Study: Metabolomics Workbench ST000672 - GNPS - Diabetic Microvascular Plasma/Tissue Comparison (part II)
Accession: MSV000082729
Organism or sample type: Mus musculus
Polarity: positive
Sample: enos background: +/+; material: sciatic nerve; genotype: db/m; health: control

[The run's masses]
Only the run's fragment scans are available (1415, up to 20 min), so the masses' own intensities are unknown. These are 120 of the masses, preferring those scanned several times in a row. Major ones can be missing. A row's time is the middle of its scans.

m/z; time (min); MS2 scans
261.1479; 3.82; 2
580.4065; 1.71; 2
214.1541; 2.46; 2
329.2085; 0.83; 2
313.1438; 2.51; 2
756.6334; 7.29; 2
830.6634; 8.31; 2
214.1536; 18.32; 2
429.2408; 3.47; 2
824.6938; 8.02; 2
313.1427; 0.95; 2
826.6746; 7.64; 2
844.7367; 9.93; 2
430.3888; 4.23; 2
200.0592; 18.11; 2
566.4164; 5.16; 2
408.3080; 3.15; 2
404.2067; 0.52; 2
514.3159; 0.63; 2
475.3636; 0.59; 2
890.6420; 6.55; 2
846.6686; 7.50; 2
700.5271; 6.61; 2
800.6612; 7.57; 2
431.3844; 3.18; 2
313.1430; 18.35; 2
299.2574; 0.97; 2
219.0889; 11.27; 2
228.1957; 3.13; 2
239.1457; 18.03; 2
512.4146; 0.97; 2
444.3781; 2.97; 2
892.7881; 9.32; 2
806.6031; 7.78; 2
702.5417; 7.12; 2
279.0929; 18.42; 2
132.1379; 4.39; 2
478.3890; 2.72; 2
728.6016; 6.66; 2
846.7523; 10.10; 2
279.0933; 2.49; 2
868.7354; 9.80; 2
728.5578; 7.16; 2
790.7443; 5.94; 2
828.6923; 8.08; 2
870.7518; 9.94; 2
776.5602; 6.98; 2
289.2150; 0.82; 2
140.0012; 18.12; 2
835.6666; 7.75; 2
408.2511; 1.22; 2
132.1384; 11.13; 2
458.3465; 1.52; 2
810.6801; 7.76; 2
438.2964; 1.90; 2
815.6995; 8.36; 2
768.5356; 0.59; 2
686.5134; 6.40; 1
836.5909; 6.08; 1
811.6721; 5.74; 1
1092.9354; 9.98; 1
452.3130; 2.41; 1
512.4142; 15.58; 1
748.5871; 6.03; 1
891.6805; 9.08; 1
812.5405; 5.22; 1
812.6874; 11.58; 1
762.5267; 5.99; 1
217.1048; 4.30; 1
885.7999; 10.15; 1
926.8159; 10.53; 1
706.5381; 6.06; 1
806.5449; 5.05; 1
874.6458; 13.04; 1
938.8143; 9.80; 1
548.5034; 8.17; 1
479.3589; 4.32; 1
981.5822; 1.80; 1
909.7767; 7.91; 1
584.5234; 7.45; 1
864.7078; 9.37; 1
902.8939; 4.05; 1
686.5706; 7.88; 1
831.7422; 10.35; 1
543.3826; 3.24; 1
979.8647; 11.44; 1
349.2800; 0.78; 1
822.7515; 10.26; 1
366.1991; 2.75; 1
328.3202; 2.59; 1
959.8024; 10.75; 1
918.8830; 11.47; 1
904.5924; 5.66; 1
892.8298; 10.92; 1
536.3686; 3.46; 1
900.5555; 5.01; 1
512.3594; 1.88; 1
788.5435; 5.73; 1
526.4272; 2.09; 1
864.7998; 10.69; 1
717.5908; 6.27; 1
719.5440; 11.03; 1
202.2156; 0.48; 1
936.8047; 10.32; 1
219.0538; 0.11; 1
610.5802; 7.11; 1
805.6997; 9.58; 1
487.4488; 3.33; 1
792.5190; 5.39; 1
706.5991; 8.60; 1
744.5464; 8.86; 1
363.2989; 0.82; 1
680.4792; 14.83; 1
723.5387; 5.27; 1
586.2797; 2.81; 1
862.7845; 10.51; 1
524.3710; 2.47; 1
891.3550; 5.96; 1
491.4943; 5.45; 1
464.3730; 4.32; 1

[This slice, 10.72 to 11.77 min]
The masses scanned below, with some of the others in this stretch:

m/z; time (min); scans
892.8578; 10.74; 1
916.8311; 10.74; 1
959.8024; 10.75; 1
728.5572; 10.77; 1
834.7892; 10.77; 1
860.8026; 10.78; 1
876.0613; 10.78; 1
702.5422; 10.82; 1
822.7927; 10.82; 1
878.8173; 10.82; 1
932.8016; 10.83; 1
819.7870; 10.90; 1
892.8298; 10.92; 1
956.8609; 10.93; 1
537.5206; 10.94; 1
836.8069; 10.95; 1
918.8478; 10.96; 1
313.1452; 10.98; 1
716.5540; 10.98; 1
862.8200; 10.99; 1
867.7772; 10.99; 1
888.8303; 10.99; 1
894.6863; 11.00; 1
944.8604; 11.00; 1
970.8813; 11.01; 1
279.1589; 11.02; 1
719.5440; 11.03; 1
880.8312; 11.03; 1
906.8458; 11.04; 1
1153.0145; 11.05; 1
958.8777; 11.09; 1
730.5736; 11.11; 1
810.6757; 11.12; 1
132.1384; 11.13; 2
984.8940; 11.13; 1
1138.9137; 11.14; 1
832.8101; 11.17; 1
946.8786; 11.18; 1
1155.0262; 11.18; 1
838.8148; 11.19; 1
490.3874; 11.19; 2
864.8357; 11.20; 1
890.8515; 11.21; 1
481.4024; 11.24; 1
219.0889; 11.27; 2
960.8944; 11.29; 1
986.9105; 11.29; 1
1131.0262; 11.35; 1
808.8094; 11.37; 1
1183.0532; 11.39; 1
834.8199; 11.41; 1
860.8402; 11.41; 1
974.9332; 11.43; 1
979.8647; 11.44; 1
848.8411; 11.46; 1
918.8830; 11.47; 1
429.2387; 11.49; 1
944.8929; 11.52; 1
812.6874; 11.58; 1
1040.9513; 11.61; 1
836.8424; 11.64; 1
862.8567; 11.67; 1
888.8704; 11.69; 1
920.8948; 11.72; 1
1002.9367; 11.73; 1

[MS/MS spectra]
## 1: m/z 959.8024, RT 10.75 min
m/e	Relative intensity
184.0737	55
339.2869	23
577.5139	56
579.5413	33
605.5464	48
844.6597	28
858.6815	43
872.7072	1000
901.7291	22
Ion formula probably C61H108NaO6+. This ion alone may not settle the call.

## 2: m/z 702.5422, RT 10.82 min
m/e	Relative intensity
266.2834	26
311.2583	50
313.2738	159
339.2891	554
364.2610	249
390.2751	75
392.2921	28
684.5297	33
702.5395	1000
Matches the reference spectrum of PE O-34:2: C39H76NO7P, ion [M+H]+.
Annotated peaks:
- 266.2834 C18H36N+
- 311.2583 C19H35O3+
- 313.2738 C19H37O3+
- 339.2891 C21H39O3+
- 364.2610 C18H39NO4P+
- 702.5395 precursor

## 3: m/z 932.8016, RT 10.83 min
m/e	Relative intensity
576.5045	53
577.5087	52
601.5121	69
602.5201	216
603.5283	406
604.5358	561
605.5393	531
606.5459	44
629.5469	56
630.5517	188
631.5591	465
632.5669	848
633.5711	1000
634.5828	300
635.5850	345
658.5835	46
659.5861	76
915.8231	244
Ion formula probably C59H107NNaO5+. This ion alone may not settle the call.

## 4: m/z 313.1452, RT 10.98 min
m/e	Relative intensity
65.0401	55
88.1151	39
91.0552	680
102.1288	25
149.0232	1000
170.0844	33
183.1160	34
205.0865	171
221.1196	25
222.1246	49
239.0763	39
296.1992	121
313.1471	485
Likely Benzyl butyl phthalate, CCCCOC(=O)c1ccccc1C(=O)OCc1ccccc1 or a close isomer (C19H20O4, [M+H]+). Class: Benzene and substituted derivatives.
Annotated peaks:
- 91.0552 C7H7+
- 149.0232 C8H5O3+
- 205.0865 C12H13O3+
- 313.1471 precursor
Possible structures for C19H20O4 [M+H]+ (probability):
- Benzyl butyl phthalate, CCCCOC(=O)c1ccccc1C(=O)OCc1ccccc1 (0.44)
- none of these (0.56)

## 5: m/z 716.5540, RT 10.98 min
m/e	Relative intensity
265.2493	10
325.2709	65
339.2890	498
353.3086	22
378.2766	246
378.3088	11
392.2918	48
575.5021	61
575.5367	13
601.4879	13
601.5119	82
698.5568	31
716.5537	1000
[M+H]+ of C40H78NO7P. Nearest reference: PE O-35:2; the fit is partial.
Annotated peaks:
- 339.2890 C21H39O3+
- 378.2766 C19H41NO4P+
- 392.2918 C20H43NO4P+
- 716.5537 precursor

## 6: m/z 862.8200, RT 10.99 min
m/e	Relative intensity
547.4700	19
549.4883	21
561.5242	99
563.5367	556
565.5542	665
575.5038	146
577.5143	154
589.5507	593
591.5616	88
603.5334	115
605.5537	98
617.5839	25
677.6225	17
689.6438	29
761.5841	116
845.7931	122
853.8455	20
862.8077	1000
Ion formula probably C55H108NO5+. This ion alone may not settle the call.

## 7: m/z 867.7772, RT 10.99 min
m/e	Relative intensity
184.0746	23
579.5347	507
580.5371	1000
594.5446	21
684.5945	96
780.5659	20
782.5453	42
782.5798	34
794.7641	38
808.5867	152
The ion is C55H104NaO5+. This ion alone may not settle the call.

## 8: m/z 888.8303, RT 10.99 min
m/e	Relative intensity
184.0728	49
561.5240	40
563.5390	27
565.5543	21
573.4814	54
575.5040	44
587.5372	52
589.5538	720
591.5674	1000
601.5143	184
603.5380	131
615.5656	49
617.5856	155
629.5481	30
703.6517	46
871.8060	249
The ion is C57H110NO5+.

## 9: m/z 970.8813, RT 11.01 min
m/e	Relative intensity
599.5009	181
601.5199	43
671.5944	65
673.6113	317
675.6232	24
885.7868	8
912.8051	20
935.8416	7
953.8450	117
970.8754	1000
The ion is best explained as C62H116NO6+.
Annotated peaks:
- 601.5199 C39H69O4+
- 673.6113 C44H81O4+
- 912.8051 C58H106NO6+
- 970.8754 precursor

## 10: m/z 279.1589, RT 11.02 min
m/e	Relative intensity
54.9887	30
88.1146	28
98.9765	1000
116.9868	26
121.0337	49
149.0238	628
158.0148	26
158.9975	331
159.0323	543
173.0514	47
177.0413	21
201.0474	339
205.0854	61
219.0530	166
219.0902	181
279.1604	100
Probably not a sample metabolite as such: calcium adduct ion, CaC10H27N2O4+.

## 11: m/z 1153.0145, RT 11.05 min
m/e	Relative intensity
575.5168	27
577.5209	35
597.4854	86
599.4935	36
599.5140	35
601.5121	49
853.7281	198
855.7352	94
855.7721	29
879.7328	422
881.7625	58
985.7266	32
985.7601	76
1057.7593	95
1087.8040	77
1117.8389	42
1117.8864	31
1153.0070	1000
The ion is C73H134NO8+.
Annotated peaks:
- 853.7281 C55H97O6+
- 855.7352 C54H97NO6+•
- 879.7328 C56H97NO6+•
- 881.7625 C57H101O6+
- 1153.0070 precursor

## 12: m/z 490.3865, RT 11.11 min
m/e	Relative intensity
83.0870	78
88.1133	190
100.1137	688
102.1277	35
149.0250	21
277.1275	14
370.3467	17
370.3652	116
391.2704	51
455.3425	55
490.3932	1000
Ion formula probably C30H52NO4+. This scan alone may not settle the call.

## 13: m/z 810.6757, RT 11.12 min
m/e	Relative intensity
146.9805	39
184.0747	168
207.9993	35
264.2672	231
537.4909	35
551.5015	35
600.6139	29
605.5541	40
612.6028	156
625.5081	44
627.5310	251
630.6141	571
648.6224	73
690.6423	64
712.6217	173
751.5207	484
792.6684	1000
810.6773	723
The ion is C48H92NO8+.

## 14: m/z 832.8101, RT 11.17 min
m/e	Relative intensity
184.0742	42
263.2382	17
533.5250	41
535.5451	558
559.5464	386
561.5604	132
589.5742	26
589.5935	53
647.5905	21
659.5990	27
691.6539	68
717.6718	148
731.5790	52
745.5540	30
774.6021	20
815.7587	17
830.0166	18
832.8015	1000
Ion formula probably C54H106NO4+. This ion alone may not settle the call.
Annotated peaks:
- 535.5451 C36H71O2+
- 559.5464 C38H71O2+
- 561.5604 C38H73O2+
- 589.5935 C40H77O2+

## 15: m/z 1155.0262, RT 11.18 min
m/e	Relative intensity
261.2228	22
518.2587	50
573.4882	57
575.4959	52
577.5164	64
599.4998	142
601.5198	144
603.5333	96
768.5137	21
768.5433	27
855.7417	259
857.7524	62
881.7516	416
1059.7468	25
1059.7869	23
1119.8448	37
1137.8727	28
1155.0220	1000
The ion is C73H136NO8+. Class: Glycerolipids.
Annotated peaks:
- 261.2228 C18H29O+
- 855.7417 C55H99O6+
- 857.7524 C54H99NO6+•
- 881.7516 C56H99NO6+•
- 1155.0220 precursor

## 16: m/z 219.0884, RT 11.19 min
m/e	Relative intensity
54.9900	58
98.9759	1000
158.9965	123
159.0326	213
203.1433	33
Likely metal adduct ion.

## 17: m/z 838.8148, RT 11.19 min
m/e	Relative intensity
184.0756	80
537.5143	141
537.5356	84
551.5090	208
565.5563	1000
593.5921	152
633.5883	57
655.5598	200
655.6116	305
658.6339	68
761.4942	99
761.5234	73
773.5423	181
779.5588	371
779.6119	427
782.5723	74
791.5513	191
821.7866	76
The ion is C53H108NO5+.

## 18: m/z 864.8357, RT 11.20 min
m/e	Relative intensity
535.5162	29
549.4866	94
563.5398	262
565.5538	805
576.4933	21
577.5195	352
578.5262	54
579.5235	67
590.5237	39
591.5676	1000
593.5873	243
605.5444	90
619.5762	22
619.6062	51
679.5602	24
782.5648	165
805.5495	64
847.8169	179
Ion formula probably C55H110NO5+. This scan alone may not settle the call.

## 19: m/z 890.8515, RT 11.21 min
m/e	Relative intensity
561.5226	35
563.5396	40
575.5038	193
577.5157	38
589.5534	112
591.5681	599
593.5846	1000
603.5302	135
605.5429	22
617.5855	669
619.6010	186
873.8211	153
The ion is C57H112NO5+. This scan alone may not settle the call.

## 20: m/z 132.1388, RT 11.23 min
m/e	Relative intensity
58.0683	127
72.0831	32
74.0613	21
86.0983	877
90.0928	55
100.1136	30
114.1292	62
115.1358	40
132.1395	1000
Ion formula probably C7H18NO+. This scan alone may not settle the call. Much of the strong signal is not assigned to this ion.

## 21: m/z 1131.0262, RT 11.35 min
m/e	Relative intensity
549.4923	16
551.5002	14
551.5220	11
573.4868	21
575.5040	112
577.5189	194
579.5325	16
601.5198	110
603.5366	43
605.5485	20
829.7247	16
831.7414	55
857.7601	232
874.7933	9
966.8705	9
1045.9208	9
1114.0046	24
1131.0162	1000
C71H136NO8+; most likely C71H132O8 as [M+NH4]+. No structure assigned.

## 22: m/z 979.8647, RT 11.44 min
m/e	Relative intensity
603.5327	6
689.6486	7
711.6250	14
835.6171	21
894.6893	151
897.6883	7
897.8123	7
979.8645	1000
The ion is C62H116NaO6+. This ion alone may not settle the call.

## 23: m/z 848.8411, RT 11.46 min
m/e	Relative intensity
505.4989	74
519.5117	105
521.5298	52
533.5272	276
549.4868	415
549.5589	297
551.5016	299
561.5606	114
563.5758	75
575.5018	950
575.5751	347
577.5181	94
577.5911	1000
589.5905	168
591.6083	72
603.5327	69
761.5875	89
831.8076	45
Ion formula probably C55H110NO4+. This ion alone may not settle the call.
Annotated peaks:
- 505.4989 C34H65O2+
- 521.5298 C35H69O2+
- 549.5589 C37H73O2+
- 551.5016 C35H67O4+
- 561.5606 C38H73O2+
- 563.5758 C38H75O2+
- 575.5751 C39H75O2+
- 577.5911 C39H77O2+
- 589.5905 C40H77O2+
- 591.6083 C40H79O2+

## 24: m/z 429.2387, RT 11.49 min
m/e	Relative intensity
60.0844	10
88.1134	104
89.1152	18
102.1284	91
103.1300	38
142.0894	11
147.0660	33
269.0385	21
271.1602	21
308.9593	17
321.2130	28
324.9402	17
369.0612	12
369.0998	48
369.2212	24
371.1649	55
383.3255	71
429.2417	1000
Low-mass fragments fit 102.1284 C6H16N+.

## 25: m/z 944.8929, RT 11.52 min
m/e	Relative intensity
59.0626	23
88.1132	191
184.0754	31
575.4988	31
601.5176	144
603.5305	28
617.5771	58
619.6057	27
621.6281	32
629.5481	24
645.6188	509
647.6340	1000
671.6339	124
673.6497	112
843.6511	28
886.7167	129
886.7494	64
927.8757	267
Ion formula probably C61H118NO5+.
Annotated peaks:
- 645.6188 C43H81O3+
- 647.6340 C43H83O3+
- 671.6339 C45H83O3+
- 673.6497 C45H85O3+
- 927.8757 C61H115O5+

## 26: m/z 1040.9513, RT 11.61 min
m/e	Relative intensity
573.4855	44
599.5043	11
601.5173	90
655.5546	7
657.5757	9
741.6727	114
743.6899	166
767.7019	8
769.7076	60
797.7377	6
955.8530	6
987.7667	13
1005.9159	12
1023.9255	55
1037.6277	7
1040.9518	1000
Neutral losses: NH3 to 1023.9255. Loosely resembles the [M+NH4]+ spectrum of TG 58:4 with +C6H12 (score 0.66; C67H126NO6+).

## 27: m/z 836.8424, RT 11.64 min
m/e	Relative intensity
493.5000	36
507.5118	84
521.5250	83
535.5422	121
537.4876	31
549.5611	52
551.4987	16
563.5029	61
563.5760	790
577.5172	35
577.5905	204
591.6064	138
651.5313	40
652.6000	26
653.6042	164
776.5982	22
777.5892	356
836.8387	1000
Ion formula probably C54H110NO4+.
Annotated peaks:
- 493.5000 C33H65O2+
- 507.5118 C34H67O2+
- 549.5611 C37H73O2+
- 563.5760 C38H75O2+
- 577.5905 C39H77O2+
- 591.6064 C40H79O2+
- 836.8387 precursor

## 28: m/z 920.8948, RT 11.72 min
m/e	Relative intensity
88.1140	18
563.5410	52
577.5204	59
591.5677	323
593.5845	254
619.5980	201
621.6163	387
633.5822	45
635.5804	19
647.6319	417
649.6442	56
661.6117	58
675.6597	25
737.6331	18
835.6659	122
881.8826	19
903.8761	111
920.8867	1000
Tentative: TG O-56:1 (C59H114O5, [M+NH4]+). Only the total of carbons and double bonds is known.
Annotated peaks:
- 621.6163 C41H81O3+
- 647.6319 C43H83O3+

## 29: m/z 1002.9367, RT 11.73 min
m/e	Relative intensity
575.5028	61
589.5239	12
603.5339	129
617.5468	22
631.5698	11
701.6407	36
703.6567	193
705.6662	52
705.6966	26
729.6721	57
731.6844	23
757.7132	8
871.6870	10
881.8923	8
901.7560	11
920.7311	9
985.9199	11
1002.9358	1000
Precursor ion composition C64H124NO6+; no structure assigned.
Annotated peaks:
- 575.5028 C37H67O4+
- 589.5239 C38H69O4+
- 603.5339 C39H71O4+
- 631.5698 C41H75O4+
- 731.6844 C47H89NO4+•
- 757.7132 C50H93O4+
- 881.8923 C57H117O5+
- 985.9199 C64H121O6+
- 1002.9358 precursor

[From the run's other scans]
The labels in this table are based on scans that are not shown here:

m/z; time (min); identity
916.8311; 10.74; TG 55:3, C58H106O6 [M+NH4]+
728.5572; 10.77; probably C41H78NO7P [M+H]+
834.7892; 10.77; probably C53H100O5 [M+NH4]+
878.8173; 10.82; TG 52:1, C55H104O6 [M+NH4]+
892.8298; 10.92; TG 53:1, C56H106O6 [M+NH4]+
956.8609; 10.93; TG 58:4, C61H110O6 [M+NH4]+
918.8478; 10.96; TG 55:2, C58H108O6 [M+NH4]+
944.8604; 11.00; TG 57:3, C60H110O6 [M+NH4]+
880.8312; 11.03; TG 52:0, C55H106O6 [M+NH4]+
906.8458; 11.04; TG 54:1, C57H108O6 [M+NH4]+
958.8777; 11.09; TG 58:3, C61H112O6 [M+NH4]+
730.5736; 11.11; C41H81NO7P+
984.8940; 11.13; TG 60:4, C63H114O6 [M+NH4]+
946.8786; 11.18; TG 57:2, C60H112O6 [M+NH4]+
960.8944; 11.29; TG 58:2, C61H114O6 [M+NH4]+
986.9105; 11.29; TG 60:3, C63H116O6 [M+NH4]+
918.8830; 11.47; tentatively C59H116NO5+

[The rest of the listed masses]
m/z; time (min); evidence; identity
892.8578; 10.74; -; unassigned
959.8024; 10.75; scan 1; tentatively C61H108NaO6+
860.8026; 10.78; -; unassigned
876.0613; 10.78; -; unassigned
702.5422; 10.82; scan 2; putatively PE O-34:2, C39H76NO7P [M+H]+
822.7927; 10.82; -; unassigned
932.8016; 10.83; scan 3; tentatively C59H107NNaO5+
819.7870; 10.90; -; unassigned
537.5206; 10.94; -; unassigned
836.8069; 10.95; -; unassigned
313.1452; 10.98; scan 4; likely Benzyl butyl phthalate or an isomer, C19H20O4 [M+H]+, usually a lab contaminant
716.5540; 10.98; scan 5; tentatively PE O-35:2 or an isomer, C40H78NO7P [M+H]+
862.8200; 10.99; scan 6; tentatively C55H108NO5+
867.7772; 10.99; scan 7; probably C55H104NaO5+
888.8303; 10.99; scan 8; probably C57H110NO5+
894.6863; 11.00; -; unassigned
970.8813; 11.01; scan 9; C62H116NO6+
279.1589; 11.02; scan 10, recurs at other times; probably a calcium adduct ion (perhaps background, or a peak's tail)
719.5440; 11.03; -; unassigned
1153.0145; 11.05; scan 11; C73H134NO8+
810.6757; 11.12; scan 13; probably C48H92NO8+
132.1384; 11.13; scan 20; tentatively C7H18NO+ (the spectrum may be mixed)
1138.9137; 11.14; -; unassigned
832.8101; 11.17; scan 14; tentatively C54H106NO4+
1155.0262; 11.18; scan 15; C73H136NO8+
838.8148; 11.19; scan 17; probably C53H108NO5+
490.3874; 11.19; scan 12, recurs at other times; tentatively C30H52NO4+ (perhaps background, or a peak's tail)
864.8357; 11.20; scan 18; tentatively C55H110NO5+
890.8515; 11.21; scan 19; probably C57H112NO5+
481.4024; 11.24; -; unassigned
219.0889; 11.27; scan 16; probably a metal adduct ion
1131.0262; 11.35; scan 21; probably C71H132O8 [M+NH4]+
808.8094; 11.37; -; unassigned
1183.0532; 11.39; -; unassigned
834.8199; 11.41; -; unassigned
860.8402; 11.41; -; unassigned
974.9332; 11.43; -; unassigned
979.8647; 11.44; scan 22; probably C62H116NaO6+
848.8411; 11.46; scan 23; tentatively C55H110NO4+
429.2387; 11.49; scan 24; unassigned
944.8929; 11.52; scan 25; tentatively C61H118NO5+
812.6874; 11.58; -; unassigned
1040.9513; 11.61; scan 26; unassigned
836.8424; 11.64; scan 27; tentatively C54H110NO4+
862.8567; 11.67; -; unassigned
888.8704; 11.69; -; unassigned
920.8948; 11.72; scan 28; tentatively TG O-56:1 or an isomer, C59H114O5 [M+NH4]+
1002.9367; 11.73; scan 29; C64H124NO6+